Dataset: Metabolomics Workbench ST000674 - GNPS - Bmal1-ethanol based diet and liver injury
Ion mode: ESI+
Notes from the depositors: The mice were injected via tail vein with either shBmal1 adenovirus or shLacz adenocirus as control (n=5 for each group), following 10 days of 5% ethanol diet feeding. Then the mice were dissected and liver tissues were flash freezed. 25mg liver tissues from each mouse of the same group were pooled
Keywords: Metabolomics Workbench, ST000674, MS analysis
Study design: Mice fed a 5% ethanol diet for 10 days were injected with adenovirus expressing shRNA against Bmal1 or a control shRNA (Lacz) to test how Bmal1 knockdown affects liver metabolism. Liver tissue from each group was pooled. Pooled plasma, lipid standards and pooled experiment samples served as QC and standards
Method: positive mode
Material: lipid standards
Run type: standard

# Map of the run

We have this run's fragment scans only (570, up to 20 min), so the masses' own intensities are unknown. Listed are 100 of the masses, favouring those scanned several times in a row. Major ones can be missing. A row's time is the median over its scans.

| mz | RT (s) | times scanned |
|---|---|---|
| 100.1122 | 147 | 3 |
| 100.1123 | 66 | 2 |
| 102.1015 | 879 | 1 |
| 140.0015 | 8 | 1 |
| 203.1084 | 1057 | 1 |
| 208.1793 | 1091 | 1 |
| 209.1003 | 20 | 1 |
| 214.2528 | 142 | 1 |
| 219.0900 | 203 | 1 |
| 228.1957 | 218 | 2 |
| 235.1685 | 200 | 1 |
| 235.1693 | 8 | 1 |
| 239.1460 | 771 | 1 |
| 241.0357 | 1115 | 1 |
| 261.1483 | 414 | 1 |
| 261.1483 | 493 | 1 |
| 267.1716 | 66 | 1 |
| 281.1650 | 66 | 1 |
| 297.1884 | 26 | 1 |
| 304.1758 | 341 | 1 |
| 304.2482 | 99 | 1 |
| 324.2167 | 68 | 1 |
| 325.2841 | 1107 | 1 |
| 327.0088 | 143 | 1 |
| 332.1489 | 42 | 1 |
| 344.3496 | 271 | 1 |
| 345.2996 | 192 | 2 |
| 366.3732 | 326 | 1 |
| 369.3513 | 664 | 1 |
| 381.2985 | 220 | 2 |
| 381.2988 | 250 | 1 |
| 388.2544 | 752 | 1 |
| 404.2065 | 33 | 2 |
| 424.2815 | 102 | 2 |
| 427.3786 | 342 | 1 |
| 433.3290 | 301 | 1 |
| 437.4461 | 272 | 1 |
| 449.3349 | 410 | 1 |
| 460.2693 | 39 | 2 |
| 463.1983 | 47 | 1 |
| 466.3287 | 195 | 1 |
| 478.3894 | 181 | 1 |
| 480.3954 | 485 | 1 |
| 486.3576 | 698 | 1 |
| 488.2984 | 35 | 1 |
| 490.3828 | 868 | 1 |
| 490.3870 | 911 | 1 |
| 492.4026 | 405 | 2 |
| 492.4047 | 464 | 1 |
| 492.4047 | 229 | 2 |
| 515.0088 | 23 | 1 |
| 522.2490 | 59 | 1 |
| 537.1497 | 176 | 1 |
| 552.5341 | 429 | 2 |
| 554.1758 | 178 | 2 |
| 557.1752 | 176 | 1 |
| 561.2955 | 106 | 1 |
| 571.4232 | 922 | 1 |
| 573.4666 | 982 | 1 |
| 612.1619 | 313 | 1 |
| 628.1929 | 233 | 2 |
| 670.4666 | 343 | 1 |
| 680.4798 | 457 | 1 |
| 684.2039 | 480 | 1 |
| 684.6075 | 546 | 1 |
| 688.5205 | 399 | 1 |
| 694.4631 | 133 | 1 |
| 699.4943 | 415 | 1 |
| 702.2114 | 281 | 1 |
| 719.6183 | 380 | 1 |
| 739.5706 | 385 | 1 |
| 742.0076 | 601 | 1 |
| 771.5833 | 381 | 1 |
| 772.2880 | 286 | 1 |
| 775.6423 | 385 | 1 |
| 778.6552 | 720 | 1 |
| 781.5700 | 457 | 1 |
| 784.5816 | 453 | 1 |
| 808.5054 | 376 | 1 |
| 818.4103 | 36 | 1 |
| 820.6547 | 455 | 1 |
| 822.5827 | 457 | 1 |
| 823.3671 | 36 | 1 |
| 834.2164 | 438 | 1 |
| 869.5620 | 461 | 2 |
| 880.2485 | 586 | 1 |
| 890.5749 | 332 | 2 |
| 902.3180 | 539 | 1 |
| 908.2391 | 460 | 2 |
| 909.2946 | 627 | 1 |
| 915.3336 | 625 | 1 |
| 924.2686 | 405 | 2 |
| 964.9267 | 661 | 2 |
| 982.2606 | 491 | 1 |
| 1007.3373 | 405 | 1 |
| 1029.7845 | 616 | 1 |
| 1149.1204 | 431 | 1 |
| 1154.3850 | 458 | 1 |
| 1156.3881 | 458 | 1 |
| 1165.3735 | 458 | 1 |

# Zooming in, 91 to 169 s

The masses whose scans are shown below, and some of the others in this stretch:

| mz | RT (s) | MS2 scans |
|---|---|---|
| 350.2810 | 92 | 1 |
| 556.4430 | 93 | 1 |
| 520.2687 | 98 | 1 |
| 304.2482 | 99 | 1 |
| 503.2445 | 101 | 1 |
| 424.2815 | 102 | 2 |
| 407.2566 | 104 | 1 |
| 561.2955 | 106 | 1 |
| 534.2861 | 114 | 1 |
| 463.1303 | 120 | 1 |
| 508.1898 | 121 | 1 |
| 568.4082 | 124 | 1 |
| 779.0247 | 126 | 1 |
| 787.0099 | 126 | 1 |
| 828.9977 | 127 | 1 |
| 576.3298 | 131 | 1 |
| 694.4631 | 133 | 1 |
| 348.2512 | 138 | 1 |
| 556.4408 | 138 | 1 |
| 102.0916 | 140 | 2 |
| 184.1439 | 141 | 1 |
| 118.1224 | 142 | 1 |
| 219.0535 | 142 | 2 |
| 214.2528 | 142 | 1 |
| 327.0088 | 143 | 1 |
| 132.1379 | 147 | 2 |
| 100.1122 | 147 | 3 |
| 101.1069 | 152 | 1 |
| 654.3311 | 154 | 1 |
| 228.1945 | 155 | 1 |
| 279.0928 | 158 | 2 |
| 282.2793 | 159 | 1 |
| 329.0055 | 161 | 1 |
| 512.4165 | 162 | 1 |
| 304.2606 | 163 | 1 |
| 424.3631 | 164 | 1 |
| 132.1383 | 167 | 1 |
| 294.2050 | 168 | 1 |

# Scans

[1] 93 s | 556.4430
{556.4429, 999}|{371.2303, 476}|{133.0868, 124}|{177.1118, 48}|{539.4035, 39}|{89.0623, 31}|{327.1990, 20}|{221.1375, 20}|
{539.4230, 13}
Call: [M+NH4]+ of C28H58O9; a weak lead is Octaethylene glycol monododecyl ether, CCCCCCCCCCCCOCCOCCOCCOCCOCCOCCOCCOCCO or something close to it. (p = 0.51). Likely class: Organooxygen compounds.
Peak assignments:
- 133.0868 C6H13O3+
- 177.1118 C8H17O4+
- 221.1375 C10H21O5+
- 327.1990 C14H31O8+
- 371.2303 C16H35O9+
- 556.4429 precursor
Ranked candidates for C28H58O9 [M+NH4]+:
- 41% Octaethylene glycol monododecyl ether, CCCCCCCCCCCCOCCOCCOCCOCCOCCOCCOCCOCCO
- 59% other

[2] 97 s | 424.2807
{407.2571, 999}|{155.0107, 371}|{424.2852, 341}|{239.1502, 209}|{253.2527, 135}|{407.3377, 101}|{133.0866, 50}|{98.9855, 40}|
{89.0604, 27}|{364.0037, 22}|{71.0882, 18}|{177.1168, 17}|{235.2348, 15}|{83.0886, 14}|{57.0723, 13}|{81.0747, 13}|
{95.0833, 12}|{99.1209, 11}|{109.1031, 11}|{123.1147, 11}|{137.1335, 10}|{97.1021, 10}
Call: Losses from the precursor: NH3 to 407.2571. Tentative formulas, best first: C20H43NO6P+, score 0.27.

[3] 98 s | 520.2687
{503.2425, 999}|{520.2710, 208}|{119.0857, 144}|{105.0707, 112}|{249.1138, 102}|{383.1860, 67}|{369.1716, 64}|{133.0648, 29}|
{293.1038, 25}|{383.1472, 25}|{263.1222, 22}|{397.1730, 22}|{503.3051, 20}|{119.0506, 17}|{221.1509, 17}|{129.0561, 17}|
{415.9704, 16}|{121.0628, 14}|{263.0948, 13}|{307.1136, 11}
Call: Ion formula probably C31H38NO6+. (p = 0.58).
Peak assignments:
- 105.0707 C8H9+
- 119.0857 C9H11+
- 249.1138 C14H17O4+
- 369.1716 C22H25O5+
- 383.1860 C23H27O5+
- 503.2425 C31H35O6+ (loss of NH3)
- 520.2710 precursor

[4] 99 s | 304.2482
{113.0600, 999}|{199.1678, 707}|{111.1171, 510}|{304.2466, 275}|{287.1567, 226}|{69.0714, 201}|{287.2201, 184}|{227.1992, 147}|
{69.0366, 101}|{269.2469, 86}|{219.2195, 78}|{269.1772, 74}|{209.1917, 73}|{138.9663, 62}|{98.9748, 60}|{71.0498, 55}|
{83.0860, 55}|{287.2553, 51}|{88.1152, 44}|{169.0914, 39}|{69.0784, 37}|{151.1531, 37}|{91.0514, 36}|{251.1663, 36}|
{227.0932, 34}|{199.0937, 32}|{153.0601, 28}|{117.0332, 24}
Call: Ion formula probably C16H34NO4+. (p = 0.86).
Peak assignments:
- 69.0714 C5H9+
- 71.0498 C4H7O+
- 83.0860 C6H11+
- 111.1171 C8H15+
- 113.0600 C6H9O2+
- 199.1678 C12H23O2+
- 209.1917 C14H25O+
- 227.1992 C14H27O2+ (loss of C2H7NO2)
- 287.2201 C16H31O4+ (loss of NH3)
- 304.2466 precursor

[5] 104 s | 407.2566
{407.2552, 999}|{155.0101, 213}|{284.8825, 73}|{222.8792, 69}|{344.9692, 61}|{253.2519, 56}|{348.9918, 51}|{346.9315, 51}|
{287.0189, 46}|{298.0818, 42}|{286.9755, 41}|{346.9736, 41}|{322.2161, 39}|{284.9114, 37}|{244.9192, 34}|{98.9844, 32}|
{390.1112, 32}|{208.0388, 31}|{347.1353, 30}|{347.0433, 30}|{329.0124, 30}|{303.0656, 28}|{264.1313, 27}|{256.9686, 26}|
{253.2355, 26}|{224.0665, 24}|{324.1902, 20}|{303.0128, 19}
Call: Unassigned.

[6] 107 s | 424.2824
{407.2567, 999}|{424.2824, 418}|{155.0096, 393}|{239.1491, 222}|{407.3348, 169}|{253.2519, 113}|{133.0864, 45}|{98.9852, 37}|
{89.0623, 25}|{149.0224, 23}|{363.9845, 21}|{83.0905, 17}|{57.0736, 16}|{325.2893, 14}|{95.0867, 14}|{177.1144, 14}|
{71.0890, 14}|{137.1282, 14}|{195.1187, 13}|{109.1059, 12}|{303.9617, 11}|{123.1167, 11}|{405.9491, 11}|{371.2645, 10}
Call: Losses from the precursor: NH3 to 407.2567. Tentative formulas, best first: C20H43NO6P+, score 0.53; C25H39NNaO3+, score 0.15. If C20H43NO6P+: assigned ions: 407.2567 C20H40O6P+, 253.2519 C17H33O+, 155.0096 C3H8O5P+, 133.0864 C6H13O3+.

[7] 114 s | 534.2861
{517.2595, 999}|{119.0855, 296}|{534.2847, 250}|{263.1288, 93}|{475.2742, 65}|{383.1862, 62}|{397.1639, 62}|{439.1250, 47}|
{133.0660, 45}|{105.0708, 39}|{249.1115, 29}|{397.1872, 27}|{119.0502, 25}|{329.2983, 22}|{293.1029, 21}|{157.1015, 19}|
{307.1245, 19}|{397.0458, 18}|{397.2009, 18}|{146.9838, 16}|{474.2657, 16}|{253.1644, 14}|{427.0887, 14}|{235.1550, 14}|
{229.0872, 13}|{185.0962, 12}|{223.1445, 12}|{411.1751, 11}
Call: Losses from the precursor: NH3 to 517.2595. Tentative formulas, best first: C25H45NO9P+, score 0.12.

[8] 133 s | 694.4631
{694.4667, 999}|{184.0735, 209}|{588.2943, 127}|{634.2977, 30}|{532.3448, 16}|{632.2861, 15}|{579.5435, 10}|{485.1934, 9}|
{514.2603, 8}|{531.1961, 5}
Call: Ion formula probably C35H69NO10P+. (p = 0.74).
Peak assignments:
- 184.0735 C5H15NO4P+
- 694.4667 precursor
Ranked candidates for C35H69NO10P [M]+:
- 27% CCCCCCCCCCCC(=O)OC1C(COP(=O)(O)OCC[N+](C)(C)C)OC(OC)C1OC(=O)CCCCCCCCCCC
- 73% other

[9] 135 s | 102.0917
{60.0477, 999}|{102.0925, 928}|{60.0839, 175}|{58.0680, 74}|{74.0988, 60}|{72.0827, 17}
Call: Ion formula probably C5H12NO+.

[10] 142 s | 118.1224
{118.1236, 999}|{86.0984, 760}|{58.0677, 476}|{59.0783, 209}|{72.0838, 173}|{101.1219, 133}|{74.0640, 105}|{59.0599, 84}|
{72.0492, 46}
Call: Ion formula probably C6H16NO+. The call may need more than this one scan.

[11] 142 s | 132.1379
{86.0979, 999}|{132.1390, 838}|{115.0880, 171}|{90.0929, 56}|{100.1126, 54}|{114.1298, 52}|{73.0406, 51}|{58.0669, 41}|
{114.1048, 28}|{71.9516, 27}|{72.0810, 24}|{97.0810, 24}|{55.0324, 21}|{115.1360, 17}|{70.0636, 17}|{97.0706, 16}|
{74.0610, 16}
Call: Likely formula C7H17NO ([M+H]+, ion C7H18NO+). (p = 0.92). Likely class: Organonitrogen compounds.
Peak assignments:
- 58.0669 C3H8N+ (loss of C4H10O)
- 86.0979 C5H12N+ (loss of C2H6O)
- 90.0929 C4H12NO+ (loss of C3H6)
- 100.1126 C6H14N+ (loss of CH4O)
- 132.1390 precursor

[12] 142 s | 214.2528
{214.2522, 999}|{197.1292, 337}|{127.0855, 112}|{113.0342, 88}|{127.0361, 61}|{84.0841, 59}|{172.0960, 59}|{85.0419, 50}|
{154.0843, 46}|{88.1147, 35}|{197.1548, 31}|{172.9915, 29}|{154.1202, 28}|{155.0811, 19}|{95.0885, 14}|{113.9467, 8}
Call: Ion formula probably C14H32N+. The call may need more than this one scan.

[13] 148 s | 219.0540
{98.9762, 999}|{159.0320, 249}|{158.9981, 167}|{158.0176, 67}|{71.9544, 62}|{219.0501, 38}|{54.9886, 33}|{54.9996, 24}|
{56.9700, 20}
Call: Likely metal adduct ion. (p = 0.60)

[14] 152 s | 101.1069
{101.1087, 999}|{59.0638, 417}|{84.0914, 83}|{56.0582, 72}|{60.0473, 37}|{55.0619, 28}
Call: Ion formula probably C5H13N2+. May be an in-source fragment.

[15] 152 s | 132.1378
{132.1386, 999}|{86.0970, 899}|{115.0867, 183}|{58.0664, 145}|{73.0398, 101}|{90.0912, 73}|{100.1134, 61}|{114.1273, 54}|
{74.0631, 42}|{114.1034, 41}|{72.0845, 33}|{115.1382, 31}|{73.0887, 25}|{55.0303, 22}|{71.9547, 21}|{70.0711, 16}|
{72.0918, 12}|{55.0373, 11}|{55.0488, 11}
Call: Likely formula C7H17NO ([M+H]+, ion C7H18NO+). (p = 0.92). Likely class: Organonitrogen compounds.
Peak assignments:
- 58.0664 C3H8N+ (loss of C4H10O)
- 86.0970 C5H12N+ (loss of C2H6O)
- 90.0912 C4H12NO+ (loss of C3H6)
- 100.1134 C6H14N+ (loss of CH4O)
- 114.1273 C7H16N+ (loss of H2O)
- 132.1386 precursor

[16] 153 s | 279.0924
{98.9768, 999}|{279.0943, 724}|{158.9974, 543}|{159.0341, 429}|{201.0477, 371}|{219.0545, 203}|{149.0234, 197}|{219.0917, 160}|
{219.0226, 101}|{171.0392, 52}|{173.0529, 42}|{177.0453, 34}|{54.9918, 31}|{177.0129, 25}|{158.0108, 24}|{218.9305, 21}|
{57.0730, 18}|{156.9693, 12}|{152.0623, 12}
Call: Likely metal adduct ion. (p = 0.56)

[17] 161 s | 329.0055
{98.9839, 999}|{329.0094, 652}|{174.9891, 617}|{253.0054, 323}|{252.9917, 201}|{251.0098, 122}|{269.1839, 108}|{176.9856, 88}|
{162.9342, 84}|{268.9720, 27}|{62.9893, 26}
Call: Tentative formulas, best first: C9H12N2NaO6P2+, score 0.15. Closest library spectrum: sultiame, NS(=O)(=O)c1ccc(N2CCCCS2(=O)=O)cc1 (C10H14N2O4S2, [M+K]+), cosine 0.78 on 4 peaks; too weak to name it.

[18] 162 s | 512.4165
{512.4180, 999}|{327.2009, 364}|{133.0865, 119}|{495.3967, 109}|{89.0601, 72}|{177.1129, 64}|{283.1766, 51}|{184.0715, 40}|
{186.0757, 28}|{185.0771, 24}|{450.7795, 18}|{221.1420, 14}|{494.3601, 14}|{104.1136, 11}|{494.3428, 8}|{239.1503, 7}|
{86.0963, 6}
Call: Likely formula C26H54O8 ([M+NH4]+, ion C26H58NO8+). (p = 0.96). Likely class: Organooxygen compounds.
Peak assignments:
- 89.0601 C4H9O2+
- 133.0865 C6H13O3+
- 177.1129 C8H17O4+
- 186.0757 C8H12NO4+
- 283.1766 C12H27O7+
- 327.2009 C14H31O8+
- 512.4180 precursor
Ranked candidates for C26H54O8 [M+NH4]+:
- 14% Dodecylheptaglycol, CCCCCCCCCCCCOCCOCCOCCOCCOCCOCCOCCO
- 7% CCCCCCCCCCC(C)OCCOCCOCCOCCOCCOCCOCCO (in silico)
- 6% CCCCCCCC(CCCC)OCCOCCOCCOCCOCCOCCOCCO
- 73% other

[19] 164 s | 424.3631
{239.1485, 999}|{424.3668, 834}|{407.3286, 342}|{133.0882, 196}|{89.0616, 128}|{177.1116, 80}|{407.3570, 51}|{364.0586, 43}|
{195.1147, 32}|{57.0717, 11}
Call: [M+NH4]+ of C22H46O6; probably Laureth-5, CCCCCCCCCCCCOCCOCCOCCOCCOCCO or a near isomer. (p = 0.89). Likely class: Organooxygen compounds.
Peak assignments:
- 239.1485 C10H23O6+
- 424.3668 precursor
Ranked candidates for C22H46O6 [M+NH4]+:
- 36% Laureth-5, CCCCCCCCCCCCOCCOCCOCCOCCOCCO
- 4% CCCCCCCCCCC(C)OCCOCCOCCOCCOCCO
- 60% other

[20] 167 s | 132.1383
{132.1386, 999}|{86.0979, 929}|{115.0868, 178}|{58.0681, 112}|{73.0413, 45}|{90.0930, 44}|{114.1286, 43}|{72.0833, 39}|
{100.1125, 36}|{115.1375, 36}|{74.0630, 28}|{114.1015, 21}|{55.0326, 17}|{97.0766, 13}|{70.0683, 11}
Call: Likely formula C7H17NO ([M+H]+, ion C7H18NO+). (p = 0.92). Likely class: Organonitrogen compounds.
Peak assignments:
- 86.0979 C5H12N+ (loss of C2H6O)
- 90.0930 C4H12NO+ (loss of C3H6)
- 114.1286 C7H16N+ (loss of H2O)
- 132.1386 precursor

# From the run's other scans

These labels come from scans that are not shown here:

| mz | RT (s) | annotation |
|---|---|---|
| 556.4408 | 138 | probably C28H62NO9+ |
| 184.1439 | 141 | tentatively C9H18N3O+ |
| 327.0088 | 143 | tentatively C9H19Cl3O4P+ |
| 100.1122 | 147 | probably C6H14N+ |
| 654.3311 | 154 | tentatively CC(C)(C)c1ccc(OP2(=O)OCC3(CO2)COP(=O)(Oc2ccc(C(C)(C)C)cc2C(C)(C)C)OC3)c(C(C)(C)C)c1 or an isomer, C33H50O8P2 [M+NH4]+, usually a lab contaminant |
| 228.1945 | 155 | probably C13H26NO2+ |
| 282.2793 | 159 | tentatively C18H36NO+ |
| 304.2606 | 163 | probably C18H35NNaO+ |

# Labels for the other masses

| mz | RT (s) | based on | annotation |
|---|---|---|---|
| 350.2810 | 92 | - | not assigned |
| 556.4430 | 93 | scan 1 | tentatively Octaethylene glycol monododecyl ether or an isomer, C28H58O9 [M+NH4]+, usually a lab contaminant |
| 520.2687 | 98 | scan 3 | tentatively C31H38NO6+ |
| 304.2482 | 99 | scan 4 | tentatively C16H34NO4+ |
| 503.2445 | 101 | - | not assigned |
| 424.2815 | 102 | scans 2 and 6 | not assigned |
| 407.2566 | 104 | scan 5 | not assigned |
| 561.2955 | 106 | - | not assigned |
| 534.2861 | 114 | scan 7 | not assigned |
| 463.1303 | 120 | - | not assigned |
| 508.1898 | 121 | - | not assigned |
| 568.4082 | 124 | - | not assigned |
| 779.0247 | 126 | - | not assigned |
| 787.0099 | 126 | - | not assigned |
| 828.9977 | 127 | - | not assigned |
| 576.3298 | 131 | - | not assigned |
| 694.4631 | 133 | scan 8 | tentatively C35H69NO10P+ |
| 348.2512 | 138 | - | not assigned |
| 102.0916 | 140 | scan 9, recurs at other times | tentatively C5H12NO+ (perhaps background, or a peak's tail) |
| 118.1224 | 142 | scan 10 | tentatively C6H16NO+ |
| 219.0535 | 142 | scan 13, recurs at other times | probably a metal adduct ion (perhaps background, or a peak's tail) |
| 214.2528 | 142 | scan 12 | tentatively C14H32N+ |
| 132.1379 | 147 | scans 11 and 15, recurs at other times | probably C7H17NO [M+H]+ (perhaps background, or a peak's tail) |
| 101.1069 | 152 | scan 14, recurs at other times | tentatively C5H13N2+ (perhaps background, or a peak's tail) |
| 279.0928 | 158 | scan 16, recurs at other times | probably a metal adduct ion (perhaps background, or a peak's tail) |
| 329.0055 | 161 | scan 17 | not assigned |
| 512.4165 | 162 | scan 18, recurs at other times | probably C26H54O8 [M+NH4]+ (perhaps background, or a peak's tail) |
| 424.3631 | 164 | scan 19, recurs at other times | likely Laureth-5 or an isomer, C22H46O6 [M+NH4]+, usually a lab contaminant (perhaps background, or a peak's tail) |
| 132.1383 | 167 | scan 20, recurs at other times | probably C7H17NO [M+H]+ (perhaps background, or a peak's tail) |
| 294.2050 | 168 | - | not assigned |